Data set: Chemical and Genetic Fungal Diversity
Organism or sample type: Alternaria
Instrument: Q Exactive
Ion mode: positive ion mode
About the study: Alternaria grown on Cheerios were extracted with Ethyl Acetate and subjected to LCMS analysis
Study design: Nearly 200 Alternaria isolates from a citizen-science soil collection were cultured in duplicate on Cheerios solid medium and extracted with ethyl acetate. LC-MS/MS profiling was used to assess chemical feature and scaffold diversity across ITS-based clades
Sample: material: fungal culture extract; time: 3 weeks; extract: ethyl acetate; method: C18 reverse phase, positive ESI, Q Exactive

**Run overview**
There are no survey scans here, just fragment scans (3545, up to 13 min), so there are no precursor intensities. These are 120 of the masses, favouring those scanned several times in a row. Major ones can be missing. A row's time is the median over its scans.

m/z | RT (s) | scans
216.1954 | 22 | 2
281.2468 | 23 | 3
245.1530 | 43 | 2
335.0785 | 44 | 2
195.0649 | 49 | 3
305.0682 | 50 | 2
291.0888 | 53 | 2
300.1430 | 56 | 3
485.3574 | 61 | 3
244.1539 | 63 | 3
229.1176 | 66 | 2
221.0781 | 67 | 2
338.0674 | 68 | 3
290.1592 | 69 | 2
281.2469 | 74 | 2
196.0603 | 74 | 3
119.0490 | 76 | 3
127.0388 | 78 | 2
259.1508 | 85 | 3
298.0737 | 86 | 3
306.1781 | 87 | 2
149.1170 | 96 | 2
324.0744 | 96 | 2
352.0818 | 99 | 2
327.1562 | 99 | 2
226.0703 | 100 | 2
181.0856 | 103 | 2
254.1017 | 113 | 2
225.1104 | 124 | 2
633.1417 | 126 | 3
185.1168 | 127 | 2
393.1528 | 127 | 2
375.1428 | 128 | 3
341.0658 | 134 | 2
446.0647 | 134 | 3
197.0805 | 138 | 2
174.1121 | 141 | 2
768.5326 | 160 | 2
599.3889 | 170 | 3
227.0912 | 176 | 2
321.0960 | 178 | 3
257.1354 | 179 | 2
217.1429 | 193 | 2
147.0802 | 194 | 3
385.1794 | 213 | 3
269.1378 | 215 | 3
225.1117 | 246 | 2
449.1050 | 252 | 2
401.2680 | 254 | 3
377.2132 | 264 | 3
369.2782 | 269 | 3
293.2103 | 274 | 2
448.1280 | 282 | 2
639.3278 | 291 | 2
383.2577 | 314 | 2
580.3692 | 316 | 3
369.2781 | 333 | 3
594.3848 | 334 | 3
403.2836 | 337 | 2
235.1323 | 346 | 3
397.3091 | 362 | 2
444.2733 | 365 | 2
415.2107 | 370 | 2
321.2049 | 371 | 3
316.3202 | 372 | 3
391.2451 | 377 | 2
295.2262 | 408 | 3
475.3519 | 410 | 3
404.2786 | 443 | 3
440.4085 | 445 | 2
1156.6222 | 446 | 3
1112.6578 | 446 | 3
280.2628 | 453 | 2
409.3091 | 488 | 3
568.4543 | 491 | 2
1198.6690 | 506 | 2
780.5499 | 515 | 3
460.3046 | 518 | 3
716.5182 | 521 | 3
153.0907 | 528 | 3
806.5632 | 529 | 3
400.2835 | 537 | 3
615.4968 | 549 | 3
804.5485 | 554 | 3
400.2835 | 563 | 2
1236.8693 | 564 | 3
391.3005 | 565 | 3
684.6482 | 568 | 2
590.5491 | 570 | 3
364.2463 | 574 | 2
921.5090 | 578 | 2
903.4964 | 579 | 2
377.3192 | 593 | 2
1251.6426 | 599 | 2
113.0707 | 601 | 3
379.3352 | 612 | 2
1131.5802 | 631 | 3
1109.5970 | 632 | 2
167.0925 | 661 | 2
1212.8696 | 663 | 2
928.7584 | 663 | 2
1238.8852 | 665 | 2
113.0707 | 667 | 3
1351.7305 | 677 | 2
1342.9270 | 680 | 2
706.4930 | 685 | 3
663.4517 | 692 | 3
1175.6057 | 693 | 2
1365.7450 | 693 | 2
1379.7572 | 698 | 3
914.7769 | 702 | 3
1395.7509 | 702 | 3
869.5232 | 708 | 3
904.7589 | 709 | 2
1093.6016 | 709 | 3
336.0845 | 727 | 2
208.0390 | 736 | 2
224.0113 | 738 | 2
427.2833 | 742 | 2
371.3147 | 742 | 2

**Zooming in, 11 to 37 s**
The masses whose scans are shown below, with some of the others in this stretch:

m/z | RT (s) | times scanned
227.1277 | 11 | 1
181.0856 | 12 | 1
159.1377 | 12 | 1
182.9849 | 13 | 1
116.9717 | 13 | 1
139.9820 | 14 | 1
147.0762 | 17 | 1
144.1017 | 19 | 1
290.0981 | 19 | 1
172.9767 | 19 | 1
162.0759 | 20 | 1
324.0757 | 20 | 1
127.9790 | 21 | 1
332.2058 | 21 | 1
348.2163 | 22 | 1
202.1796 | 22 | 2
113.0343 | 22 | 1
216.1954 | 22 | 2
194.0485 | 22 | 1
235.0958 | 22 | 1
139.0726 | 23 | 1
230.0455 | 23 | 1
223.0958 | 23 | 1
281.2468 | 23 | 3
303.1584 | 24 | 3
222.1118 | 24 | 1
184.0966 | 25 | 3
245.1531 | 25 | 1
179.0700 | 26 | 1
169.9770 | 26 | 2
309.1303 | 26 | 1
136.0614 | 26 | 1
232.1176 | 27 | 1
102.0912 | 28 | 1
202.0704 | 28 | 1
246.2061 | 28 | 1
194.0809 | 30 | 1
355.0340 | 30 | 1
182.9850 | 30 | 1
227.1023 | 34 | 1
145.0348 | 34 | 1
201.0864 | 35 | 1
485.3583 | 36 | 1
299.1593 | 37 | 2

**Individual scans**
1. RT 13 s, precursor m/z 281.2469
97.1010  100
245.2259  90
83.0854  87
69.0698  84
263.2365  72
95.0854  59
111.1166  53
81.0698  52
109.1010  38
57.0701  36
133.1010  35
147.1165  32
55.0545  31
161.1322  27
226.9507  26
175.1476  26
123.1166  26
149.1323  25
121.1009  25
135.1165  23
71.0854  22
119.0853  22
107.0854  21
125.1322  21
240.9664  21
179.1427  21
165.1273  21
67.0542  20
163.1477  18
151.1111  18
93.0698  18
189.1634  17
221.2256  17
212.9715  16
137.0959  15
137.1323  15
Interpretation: The ion is C18H33O2+. Class: Fatty Acyls.
Peak assignments: 55.0545 C4H7+; 57.0701 C4H9+; 67.0542 C5H7+; 69.0698 C5H9+; 71.0854 C5H11+; 81.0698 C6H9+; 83.0854 C6H11+ loss of C12H22O2; 93.0698 C7H9+ loss of C11H24O2; 95.0854 C7H11+ loss of C11H22O2; 97.1010 C7H13+ loss of C11H20O2; 107.0854 C8H11+ loss of C10H22O2; 109.1010 C8H13+ loss of C10H20O2; 111.1166 C8H15+ loss of C10H18O2; 119.0853 C9H11+; 121.1009 C9H13+ loss of C9H20O2; 123.1166 C9H15+ loss of C9H18O2; 125.1322 C9H17+ loss of C9H16O2; 133.1010 C10H13+; 135.1165 C10H15+ loss of C8H18O2; 137.0959 C9H13O+ loss of C9H20O; 137.1323 C10H17+ loss of C8H16O2; 147.1165 C11H15+; 149.1323 C11H17+ loss of C7H16O2; 151.1111 C10H15O+ loss of C8H18O; 163.1477 C12H19+ loss of C6H14O2; 165.1273 C11H17O+ loss of C7H16O; 179.1427 C12H19O+ loss of C6H14O; 221.2256 C16H29+ loss of C2H4O2; 245.2259 C18H29+ loss of 2 H2O; 263.2365 C18H31O+ loss of H2O

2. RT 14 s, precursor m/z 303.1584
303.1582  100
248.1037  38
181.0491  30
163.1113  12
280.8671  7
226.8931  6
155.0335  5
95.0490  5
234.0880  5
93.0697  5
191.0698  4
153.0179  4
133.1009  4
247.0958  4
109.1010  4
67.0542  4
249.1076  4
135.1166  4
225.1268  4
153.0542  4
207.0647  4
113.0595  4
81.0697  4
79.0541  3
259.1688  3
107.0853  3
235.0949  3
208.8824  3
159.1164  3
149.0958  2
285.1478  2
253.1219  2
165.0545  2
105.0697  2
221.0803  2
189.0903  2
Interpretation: The ion is C18H23O4+.
Peak assignments: 67.0542 C5H7+; 79.0541 C6H7+; 81.0697 C6H9+; 93.0697 C7H9+; 95.0490 C6H7O+; 105.0697 C8H9+ loss of C10H14O4; 107.0853 C8H11+ loss of C10H12O4; 109.1010 C8H13+ loss of C10H10O4; 113.0595 C6H9O2+ loss of C12H14O2; 133.1009 C10H13+ loss of C8H10O4; 135.1166 C10H15+ loss of C8H8O4; 149.0958 C10H13O+ loss of C8H10O3; 153.0179 C7H5O4+ loss of C11H18; 153.0542 C8H9O3+ loss of C10H14O; 155.0335 C7H7O4+ loss of C11H16; 159.1164 C12H15+ loss of C6H8O4; 163.1113 C11H15O+ loss of C7H8O3; 165.0545 C9H9O3+ loss of C9H14O; 181.0491 C9H9O4+ loss of C9H14; 189.0903 C12H13O2+ loss of C6H10O2; 191.0698 C11H11O3+ loss of C7H12O; 207.0647 C11H11O4+ loss of C7H12; 221.0803 C12H13O4+ loss of C6H10; 225.1268 C16H17O+ loss of C2H6O3; 234.0880 C13H14O4+•; 247.0958 C14H15O4+ loss of C4H8; 248.1037 C14H16O4+•; 253.1219 C17H17O2+; 259.1688 C17H23O2+ loss of CO2; 285.1478 C18H21O3+ loss of H2O; 303.1582 C18H23O4+ (precursor)

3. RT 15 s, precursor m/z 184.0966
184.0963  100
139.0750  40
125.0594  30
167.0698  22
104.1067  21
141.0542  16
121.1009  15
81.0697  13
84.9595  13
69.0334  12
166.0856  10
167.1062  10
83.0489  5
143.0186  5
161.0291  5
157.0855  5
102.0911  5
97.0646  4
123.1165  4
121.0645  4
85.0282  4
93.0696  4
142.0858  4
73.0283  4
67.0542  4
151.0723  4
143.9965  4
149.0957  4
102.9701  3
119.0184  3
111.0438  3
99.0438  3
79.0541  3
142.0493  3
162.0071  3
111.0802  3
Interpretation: The ion is C9H14NO3+.
Peak assignments: 67.0542 C5H7+ loss of C4H7NO3; 69.0334 C4H5O+ loss of C5H9NO2; 73.0283 C3H5O2+ loss of C6H9NO; 79.0541 C6H7+ loss of C3H7NO3; 81.0697 C6H9+ loss of C3H5NO3; 83.0489 C5H7O+ loss of C4H7NO2; 85.0282 C4H5O2+ loss of C5H9NO; 93.0696 C7H9+ loss of C2H5NO3; 97.0646 C6H9O+ loss of C3H5NO2; 99.0438 C5H7O2+ loss of C4H7NO; 102.0911 C5H12NO+ loss of C4H2O2; 111.0438 C6H7O2+ loss of C3H7NO; 111.0802 C7H11O+ loss of C2H3NO2; 121.0645 C8H9O+ loss of CH5NO2; 125.0594 C7H9O2+ loss of C2H5NO; 139.0750 C8H11O2+ loss of CH3NO; 141.0542 C7H9O3+ loss of C2H5N; 142.0493 C6H8NO3+ loss of C3H6; 142.0858 C7H12NO2+ loss of C2H2O; 157.0855 C8H13O3+ loss of HCN; 166.0856 C9H12NO2+ loss of H2O; 167.0698 C9H11O3+ loss of NH3; 184.0963 C9H14NO3+ (precursor)

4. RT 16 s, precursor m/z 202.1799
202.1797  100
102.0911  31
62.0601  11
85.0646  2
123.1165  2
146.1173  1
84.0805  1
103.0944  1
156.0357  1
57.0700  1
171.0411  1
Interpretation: Likely 4-Hydroxy-1-(2-hydroxyethyl)-2,2,6,6-tetramethylpiperidine, CC1(C)CC(O)CC(C)(C)N1CCO (C11H23NO2, [M+H]+). Class: Piperidines.
Possible structures for C11H23NO2 [M+H]+ (probability): 0.78 4-Hydroxy-1-(2-hydroxyethyl)-2,2,6,6-tetramethylpiperidine, CC1(C)CC(O)CC(C)(C)N1CCO; 0.04 1-(2-hydroxyethyl)-2,2,5,6-tetramethylpiperidin-4-ol, CC1C(O)CC(C)(C)N(CCO)C1C; 0.04 1-(2-hydroxyethyl)-2,2,5,5-tetramethylpiperidin-4-ol, CC1(C)CN(CCO)C(C)(C)CC1O; 0.14 something else
Peak assignments: 62.0601 C2H8NO+ loss of C9H16O; 85.0646 C5H9O+ loss of C6H15NO; 102.0911 C5H12NO+ loss of C6H12O; 123.1165 C9H15+; 146.1173 C7H16NO2+ loss of C4H8; 202.1797 C11H24NO2+ (precursor)

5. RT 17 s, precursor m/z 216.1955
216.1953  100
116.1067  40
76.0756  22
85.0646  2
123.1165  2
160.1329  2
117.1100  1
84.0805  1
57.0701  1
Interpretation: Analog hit: 4-Hydroxy-1-(2-hydroxyethyl)-2,2,6,6-tetramethylpiperidine | CC1(C)CC(O)CC(C)(C)N1CCO | [M+H]+ | delta +14.0157 | +CH2. Formula C12H25NO2, [M+H]+. The formula is firmer than the structure.
Peak assignments: 57.0701 C4H9+ loss of C8H17NO2; 76.0756 C3H10NO+ loss of C9H16O; 84.0805 C5H10N+ loss of C7H16O2; 85.0646 C5H9O+ loss of C7H17NO; 116.1067 C6H14NO+ loss of C6H12O; 123.1165 C9H15+; 216.1953 C12H26NO2+ (precursor)

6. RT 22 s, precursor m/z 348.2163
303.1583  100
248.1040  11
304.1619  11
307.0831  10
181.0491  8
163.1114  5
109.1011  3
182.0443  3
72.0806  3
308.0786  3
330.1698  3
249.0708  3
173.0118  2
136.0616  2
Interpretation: The ion is C20H30NO4+.
Peak assignments: 163.1114 C11H15O+ loss of C9H15NO3; 181.0491 C9H9O4+ loss of C11H21N; 248.1040 C14H16O4+•; 303.1583 C18H23O4+ loss of C2H7N

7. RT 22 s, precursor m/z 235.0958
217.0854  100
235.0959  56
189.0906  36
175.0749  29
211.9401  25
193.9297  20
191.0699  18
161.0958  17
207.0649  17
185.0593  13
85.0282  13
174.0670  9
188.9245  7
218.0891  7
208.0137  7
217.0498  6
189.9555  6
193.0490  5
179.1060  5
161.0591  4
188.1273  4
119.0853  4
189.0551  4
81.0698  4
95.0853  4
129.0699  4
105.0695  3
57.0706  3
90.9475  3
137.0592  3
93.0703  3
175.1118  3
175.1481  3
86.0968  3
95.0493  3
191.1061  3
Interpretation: Ion C13H15O4+, likely [M+H]+ of C13H14O4; structure open.
Peak assignments: 85.0282 C4H5O2+ loss of C9H10O2; 161.0591 C10H9O2+ loss of C3H6O2; 161.0958 C11H13O+ loss of C2H2O3; 175.0749 C11H11O2+ loss of C2H4O2; 179.1060 C11H15O2+ loss of C2O2; 185.0593 C12H9O2+; 189.0906 C12H13O2+ loss of CH2O2; 191.0699 C11H11O3+ loss of C2H4O; 193.0490 C10H9O4+ loss of C3H6; 207.0649 C11H11O4+ loss of C2H4; 217.0854 C13H13O3+ loss of H2O; 235.0959 C13H15O4+ (precursor)

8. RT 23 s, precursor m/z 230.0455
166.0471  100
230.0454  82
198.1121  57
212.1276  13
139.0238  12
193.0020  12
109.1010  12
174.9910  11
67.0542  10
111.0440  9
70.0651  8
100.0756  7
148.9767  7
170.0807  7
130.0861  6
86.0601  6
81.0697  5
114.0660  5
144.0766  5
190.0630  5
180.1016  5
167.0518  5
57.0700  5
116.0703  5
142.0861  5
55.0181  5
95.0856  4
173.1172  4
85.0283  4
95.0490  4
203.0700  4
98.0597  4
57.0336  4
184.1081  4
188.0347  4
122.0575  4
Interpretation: Ion C7H13NNaO4S+, likely [M+Na]+ of C7H13NO4S; structure open. Class: Carboxylic acids and derivatives.
Possible structures for C7H13NO4S [M+Na]+ (probability): 0.15 N-Acetylmethionine sulfoxide, CC(=O)NC(CCS(C)=O)C(=O)O; 0.85 something else
Peak assignments: 55.0181 C3H3O+ loss of C4H10NNaO3S; 57.0700 C4H9+ loss of C3H4NNaO4S; 67.0542 C5H7+ loss of C2H6NNaO4S; 70.0651 C4H8N+ loss of C3H5NaO4S; 81.0697 C6H9+ loss of CH4NNaO4S; 85.0283 C4H5O2+ loss of C3H8NNaO2S; 86.0601 C4H8NO+ loss of C3H5NaO3S; 95.0490 C6H7O+; 95.0856 C7H11+ loss of H2NNaO4S; 100.0756 C5H10NO+ loss of C2H3NaO3S; 111.0440 C6H7O2+; 116.0703 C5H10NO2+ loss of C2H3NaO2S; 130.0861 C6H12NO2+ loss of CHNaO2S; 142.0861 C7H12NO2+ loss of HNaO2S; 166.0471 C6H9NNaO3+ loss of CH4OS; 230.0454 C7H13NNaO4S+ (precursor)

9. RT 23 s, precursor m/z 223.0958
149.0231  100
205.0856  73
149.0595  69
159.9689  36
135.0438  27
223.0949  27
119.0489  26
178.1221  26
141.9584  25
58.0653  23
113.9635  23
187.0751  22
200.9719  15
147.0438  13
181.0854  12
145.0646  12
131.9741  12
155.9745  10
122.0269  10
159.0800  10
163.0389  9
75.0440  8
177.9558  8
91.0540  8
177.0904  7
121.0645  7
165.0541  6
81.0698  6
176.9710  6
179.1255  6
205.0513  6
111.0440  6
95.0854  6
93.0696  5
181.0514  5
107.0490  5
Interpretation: Ion C12H15O4+, likely [M+H]+ of C12H14O4; structure open.
Peak assignments: 75.0440 C3H7O2+ loss of C9H8O2; 81.0698 C6H9+ loss of C6H6O4; 91.0540 C7H7+ loss of C5H8O4; 93.0696 C7H9+ loss of C5H6O4; 95.0854 C7H11+ loss of C5H4O4; 107.0490 C7H7O+ loss of C5H8O3; 111.0440 C6H7O2+ loss of C6H8O2; 119.0489 C8H7O+ loss of C4H8O3; 121.0645 C8H9O+ loss of C4H6O3; 135.0438 C8H7O2+ loss of C4H8O2; 145.0646 C10H9O+ loss of C2H6O3; 147.0438 C9H7O2+ loss of C3H8O2; 149.0231 C8H5O3+ loss of C4H10O; 149.0595 C9H9O2+ loss of C3H6O2; 159.0800 C11H11O+ loss of CH2O2 + H2O; 163.0389 C9H7O3+ loss of C3H8O; 165.0541 C9H9O3+ loss of C3H6O; 177.0904 C11H13O2+ loss of CH2O2; 181.0854 C10H13O3+ loss of C2H2O; 187.0751 C12H11O2+ loss of 2 H2O; 205.0856 C12H13O3+ loss of H2O; 223.0949 C12H15O4+ (precursor)

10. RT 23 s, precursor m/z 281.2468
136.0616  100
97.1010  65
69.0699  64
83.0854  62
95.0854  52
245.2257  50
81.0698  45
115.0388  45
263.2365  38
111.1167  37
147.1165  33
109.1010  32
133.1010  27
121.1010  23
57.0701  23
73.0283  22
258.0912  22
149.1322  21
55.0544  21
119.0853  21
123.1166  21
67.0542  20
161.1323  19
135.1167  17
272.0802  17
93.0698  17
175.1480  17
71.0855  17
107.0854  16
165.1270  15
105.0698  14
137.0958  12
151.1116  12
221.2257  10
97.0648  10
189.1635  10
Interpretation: The ion is C18H33O2+.
Peak assignments: 55.0544 C4H7+; 57.0701 C4H9+; 67.0542 C5H7+; 69.0699 C5H9+; 71.0855 C5H11+; 73.0283 C3H5O2+; 81.0698 C6H9+; 83.0854 C6H11+ loss of C12H22O2; 93.0698 C7H9+ loss of C11H24O2; 95.0854 C7H11+ loss of C11H22O2; 97.0648 C6H9O+ loss of C12H24O; 97.1010 C7H13+ loss of C11H20O2; 105.0698 C8H9+; 107.0854 C8H11+ loss of C10H22O2; 109.1010 C8H13+ loss of C10H20O2; 111.1167 C8H15+ loss of C10H18O2; 119.0853 C9H11+; 121.1010 C9H13+ loss of C9H20O2; 123.1166 C9H15+ loss of C9H18O2; 133.1010 C10H13+; 135.1167 C10H15+ loss of C8H18O2; 137.0958 C9H13O+ loss of C9H20O; 147.1165 C11H15+; 149.1322 C11H17+ loss of C7H16O2; 151.1116 C10H15O+ loss of C8H18O; 165.1270 C11H17O+ loss of C7H16O; 221.2257 C16H29+ loss of C2H4O2; 245.2257 C18H29+ loss of 2 H2O; 263.2365 C18H31O+ loss of H2O

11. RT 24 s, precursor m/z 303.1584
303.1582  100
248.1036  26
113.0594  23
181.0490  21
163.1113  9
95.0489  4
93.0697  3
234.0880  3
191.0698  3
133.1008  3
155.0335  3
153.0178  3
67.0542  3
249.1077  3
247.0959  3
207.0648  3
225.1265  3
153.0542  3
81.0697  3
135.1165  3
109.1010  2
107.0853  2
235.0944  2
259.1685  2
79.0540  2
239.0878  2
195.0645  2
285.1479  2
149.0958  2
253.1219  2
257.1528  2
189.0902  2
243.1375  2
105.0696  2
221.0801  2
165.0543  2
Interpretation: The ion is C18H23O4+.
Peak assignments: 67.0542 C5H7+; 79.0540 C6H7+; 81.0697 C6H9+; 93.0697 C7H9+; 95.0489 C6H7O+; 105.0696 C8H9+ loss of C10H14O4; 107.0853 C8H11+ loss of C10H12O4; 109.1010 C8H13+ loss of C10H10O4; 113.0594 C6H9O2+ loss of C12H14O2; 133.1008 C10H13+ loss of C8H10O4; 135.1165 C10H15+ loss of C8H8O4; 149.0958 C10H13O+ loss of C8H10O3; 153.0178 C7H5O4+ loss of C11H18; 153.0542 C8H9O3+ loss of C10H14O; 155.0335 C7H7O4+ loss of C11H16; 163.1113 C11H15O+ loss of C7H8O3; 165.0543 C9H9O3+ loss of C9H14O; 181.0490 C9H9O4+ loss of C9H14; 189.0902 C12H13O2+ loss of C6H10O2; 191.0698 C11H11O3+ loss of C7H12O; 195.0645 C10H11O4+ loss of C8H12; 207.0648 C11H11O4+ loss of C7H12; 221.0801 C12H13O4+ loss of C6H10; 225.1265 C16H17O+ loss of C2H6O3; 234.0880 C13H14O4+•; 243.1375 C16H19O2+ loss of C2H4O2; 247.0959 C14H15O4+ loss of C4H8; 248.1036 C14H16O4+•; 253.1219 C17H17O2+; 257.1528 C17H21O2+ loss of CH2O2; 259.1685 C17H23O2+ loss of CO2; 285.1479 C18H21O3+ loss of H2O; 303.1582 C18H23O4+ (precursor)

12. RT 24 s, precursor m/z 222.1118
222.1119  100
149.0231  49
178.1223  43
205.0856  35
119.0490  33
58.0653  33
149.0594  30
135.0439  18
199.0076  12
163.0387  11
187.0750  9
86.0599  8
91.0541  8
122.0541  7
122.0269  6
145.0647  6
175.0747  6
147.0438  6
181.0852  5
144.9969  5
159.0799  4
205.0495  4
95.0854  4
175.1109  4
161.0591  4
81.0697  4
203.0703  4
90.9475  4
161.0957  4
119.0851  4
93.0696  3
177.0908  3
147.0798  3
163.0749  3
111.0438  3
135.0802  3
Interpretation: The ion is C12H16NO3+.
Peak assignments: 81.0697 C6H9+ loss of C6H7NO3; 91.0541 C7H7+ loss of C5H9NO3; 93.0696 C7H9+ loss of C5H7NO3; 95.0854 C7H11+ loss of C5H5NO3; 111.0438 C6H7O2+ loss of C6H9NO; 119.0490 C8H7O+ loss of C4H9NO2; 119.0851 C9H11+ loss of C3H5NO3; 135.0439 C8H7O2+ loss of C4H9NO; 135.0802 C9H11O+ loss of C3H5NO2; 145.0647 C10H9O+ loss of C2H7NO2; 147.0438 C9H7O2+ loss of C3H9NO; 147.0798 C10H11O+ loss of C2H5NO2; 149.0231 C8H5O3+ loss of C4H11N; 149.0594 C9H9O2+ loss of C3H7NO; 159.0799 C11H11O+ loss of CH5NO2; 161.0591 C10H9O2+ loss of C2H7NO; 161.0957 C11H13O+ loss of CH3NO2; 163.0387 C9H7O3+ loss of C3H9N; 163.0749 C10H11O2+ loss of C2H5NO; 175.0747 C11H11O2+ loss of CH5NO; 177.0908 C11H13O2+ loss of CH3NO; 178.1223 C11H16NO+ loss of CO2; 181.0852 C10H13O3+ loss of C2H3N; 187.0750 C12H11O2+ loss of H2O + NH3; 205.0856 C12H13O3+ loss of NH3; 222.1119 C12H16NO3+ (precursor)

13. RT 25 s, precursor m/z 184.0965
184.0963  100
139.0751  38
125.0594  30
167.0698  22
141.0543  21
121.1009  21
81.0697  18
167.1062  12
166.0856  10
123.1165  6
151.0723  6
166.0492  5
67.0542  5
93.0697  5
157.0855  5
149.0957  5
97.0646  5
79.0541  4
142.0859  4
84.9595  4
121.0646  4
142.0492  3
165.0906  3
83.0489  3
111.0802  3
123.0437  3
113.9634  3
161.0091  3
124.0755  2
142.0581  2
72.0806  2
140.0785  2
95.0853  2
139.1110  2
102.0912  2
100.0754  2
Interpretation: Ion C9H14NO3+, likely [M+H]+ of C9H13NO3; structure open.
Possible structures for C9H13NO3 [M+H]+ (probability): 0.20 3-Aipta, CC(=O)C1=C(O)C(C(C)C)NC1=O; 0.80 something else
Peak assignments: 67.0542 C5H7+ loss of C4H7NO3; 72.0806 C4H10N+ loss of C5H4O3; 79.0541 C6H7+ loss of C3H7NO3; 81.0697 C6H9+ loss of C3H5NO3; 83.0489 C5H7O+ loss of C4H7NO2; 93.0697 C7H9+ loss of C2H5NO3; 95.0853 C7H11+ loss of C2H3NO3; 97.0646 C6H9O+ loss of C3H5NO2; 100.0754 C5H10NO+ loss of C4H4O2; 102.0912 C5H12NO+ loss of C4H2O2; 111.0802 C7H11O+ loss of C2H3NO2; 121.0646 C8H9O+ loss of CH5NO2; 123.0437 C7H7O2+ loss of C2H7NO; 124.0755 C7H10NO+ loss of C2H4O2; 125.0594 C7H9O2+ loss of C2H5NO; 139.0751 C8H11O2+ loss of CH3NO; 141.0543 C7H9O3+ loss of C2H5N; 142.0492 C6H8NO3+ loss of C3H6; 142.0859 C7H12NO2+ loss of C2H2O; 157.0855 C8H13O3+ loss of HCN; 166.0856 C9H12NO2+ loss of H2O; 167.0698 C9H11O3+ loss of NH3; 184.0963 C9H14NO3+ (precursor)

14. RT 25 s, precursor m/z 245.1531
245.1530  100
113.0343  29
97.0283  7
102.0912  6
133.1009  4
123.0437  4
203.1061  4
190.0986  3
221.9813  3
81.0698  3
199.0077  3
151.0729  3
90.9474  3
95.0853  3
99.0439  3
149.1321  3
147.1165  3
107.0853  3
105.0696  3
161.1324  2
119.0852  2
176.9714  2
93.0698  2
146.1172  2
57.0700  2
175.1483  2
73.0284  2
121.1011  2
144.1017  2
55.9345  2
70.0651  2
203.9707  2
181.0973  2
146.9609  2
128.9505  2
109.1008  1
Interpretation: Ion formula probably C16H21O2+.

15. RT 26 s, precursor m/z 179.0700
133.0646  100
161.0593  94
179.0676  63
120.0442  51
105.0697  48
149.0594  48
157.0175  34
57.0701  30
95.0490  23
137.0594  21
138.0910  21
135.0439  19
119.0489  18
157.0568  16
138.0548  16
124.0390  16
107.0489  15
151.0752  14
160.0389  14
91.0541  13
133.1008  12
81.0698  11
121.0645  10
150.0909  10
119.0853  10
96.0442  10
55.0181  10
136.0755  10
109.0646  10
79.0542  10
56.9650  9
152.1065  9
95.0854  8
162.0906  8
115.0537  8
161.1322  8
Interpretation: Mass differences fit H2O to 161.0593, CH2O to 149.0594, CH2O2 to 133.0646, C2H2O3 to 105.0697. Fragments with one fitting formula: 151.0752 C9H11O2+, 138.0548 C7H8NO2+, 124.0390 C6H6NO2+, 121.0645 C8H9O+, 119.0853 C9H11+, 115.0537 C9H7+, 109.0646 C7H9O+, 107.0489 C7H7O+, 105.0697 C8H9+, 95.0490 C6H7O+, 91.0541 C7H7+, 81.0698 C6H9+, 79.0542 C6H7+, 57.0701 C4H9+, 55.0181 C3H3O+. No confident formula. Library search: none.

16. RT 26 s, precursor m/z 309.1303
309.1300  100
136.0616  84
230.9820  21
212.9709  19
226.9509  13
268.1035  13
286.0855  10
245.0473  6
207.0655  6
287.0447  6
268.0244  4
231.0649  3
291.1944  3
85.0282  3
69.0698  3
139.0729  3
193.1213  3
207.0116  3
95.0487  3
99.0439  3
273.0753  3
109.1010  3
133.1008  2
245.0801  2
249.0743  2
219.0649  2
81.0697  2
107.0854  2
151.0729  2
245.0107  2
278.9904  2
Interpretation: Ion C12H17N6O4+, likely [M+H]+ of C12H16N6O4; structure open. A better scan would help confirm this.
Possible structures for C12H16N6O4 [M+H]+ (probability): 0.22 NECA, CCNC(=O)C1OC(n2cnc3c(N)ncnc32)C(O)C1O; 0.78 something else
Peak assignments: 136.0616 C5H6N5+ loss of C7H11NO4; 268.1035 C10H14N5O4+ loss of C2H3N; 309.1300 C12H17N6O4+ (precursor)

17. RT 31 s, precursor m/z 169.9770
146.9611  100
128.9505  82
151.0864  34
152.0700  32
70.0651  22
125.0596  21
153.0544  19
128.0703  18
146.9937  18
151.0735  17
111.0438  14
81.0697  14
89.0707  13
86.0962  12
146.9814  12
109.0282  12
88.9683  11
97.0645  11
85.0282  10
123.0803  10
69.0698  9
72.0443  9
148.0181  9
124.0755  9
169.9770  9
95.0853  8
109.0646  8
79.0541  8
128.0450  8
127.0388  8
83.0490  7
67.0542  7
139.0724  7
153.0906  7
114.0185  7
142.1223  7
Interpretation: Likely iron adduct ion: FeC4H6N2O2+. A better scan would help confirm this.

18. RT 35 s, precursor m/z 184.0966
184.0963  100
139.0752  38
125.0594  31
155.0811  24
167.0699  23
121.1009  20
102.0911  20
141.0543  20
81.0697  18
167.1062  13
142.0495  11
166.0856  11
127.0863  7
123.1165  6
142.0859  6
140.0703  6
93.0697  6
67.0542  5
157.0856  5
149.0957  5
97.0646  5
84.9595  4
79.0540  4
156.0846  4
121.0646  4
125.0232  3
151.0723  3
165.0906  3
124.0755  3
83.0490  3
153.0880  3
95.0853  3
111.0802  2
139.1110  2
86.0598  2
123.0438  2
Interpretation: The ion is C9H14NO3+. Possibly formed in the source.
Peak assignments: 67.0542 C5H7+ loss of C4H7NO3; 79.0540 C6H7+ loss of C3H7NO3; 81.0697 C6H9+ loss of C3H5NO3; 83.0490 C5H7O+ loss of C4H7NO2; 86.0598 C4H8NO+ loss of C5H6O2; 93.0697 C7H9+ loss of C2H5NO3; 95.0853 C7H11+ loss of C2H3NO3; 97.0646 C6H9O+ loss of C3H5NO2; 102.0911 C5H12NO+ loss of C4H2O2; 111.0802 C7H11O+ loss of C2H3NO2; 121.0646 C8H9O+ loss of CH5NO2; 123.0438 C7H7O2+ loss of C2H7NO; 124.0755 C7H10NO+ loss of C2H4O2; 125.0232 C6H5O3+ loss of C3H9N; 125.0594 C7H9O2+ loss of C2H5NO; 139.0752 C8H11O2+ loss of CH3NO; 140.0703 C7H10NO2+ loss of C2H4O; 141.0543 C7H9O3+ loss of C2H5N; 142.0495 C6H8NO3+ loss of C3H6; 142.0859 C7H12NO2+ loss of C2H2O; 166.0856 C9H12NO2+ loss of H2O; 167.0699 C9H11O3+ loss of NH3; 184.0963 C9H14NO3+ (precursor)

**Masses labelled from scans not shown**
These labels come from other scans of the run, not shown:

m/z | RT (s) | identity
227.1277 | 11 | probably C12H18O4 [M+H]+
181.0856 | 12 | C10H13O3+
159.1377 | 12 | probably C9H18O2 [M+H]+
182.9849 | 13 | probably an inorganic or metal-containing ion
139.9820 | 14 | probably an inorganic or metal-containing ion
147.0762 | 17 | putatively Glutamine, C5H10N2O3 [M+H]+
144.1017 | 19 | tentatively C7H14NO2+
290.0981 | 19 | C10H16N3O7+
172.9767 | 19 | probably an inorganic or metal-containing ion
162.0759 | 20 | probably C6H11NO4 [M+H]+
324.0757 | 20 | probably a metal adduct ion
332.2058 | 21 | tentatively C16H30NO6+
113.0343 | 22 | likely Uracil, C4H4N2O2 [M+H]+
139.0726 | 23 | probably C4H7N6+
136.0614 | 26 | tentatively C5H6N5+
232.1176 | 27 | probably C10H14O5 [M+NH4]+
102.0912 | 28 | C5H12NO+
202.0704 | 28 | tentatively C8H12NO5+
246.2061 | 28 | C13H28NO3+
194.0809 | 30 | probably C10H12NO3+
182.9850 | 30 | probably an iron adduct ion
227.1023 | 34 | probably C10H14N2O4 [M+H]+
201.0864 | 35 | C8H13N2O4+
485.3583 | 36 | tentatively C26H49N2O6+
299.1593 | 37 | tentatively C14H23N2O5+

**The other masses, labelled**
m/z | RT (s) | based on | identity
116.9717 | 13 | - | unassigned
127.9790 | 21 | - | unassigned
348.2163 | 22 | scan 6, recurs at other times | C20H30NO4+ (perhaps background, or a peak's tail)
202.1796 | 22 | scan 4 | likely 4-Hydroxy-1-(2-hydroxyethyl)-2,2,6,6-tetramethylpiperidine, C11H23NO2 [M+H]+, usually a lab contaminant
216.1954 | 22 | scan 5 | probably C12H25NO2 [M+H]+
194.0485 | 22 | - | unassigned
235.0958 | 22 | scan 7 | probably C13H14O4 [M+H]+
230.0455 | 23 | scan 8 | probably C7H13NO4S [M+Na]+
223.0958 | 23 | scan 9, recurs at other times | probably C12H14O4 [M+H]+ (perhaps background, or a peak's tail)
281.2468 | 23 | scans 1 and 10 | C18H33O2+
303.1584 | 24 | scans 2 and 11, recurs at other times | C18H23O4+ (perhaps background, or a peak's tail)
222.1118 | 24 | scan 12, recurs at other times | C12H16NO3+ (perhaps background, or a peak's tail)
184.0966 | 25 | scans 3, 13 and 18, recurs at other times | probably C9H13NO3 [M+H]+ (perhaps background, or a peak's tail)
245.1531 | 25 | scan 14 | tentatively C16H21O2+
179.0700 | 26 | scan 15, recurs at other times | unassigned (perhaps background, or a peak's tail)
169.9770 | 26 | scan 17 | probably an iron adduct ion
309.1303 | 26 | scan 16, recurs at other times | probably C12H16N6O4 [M+H]+ (perhaps background, or a peak's tail)
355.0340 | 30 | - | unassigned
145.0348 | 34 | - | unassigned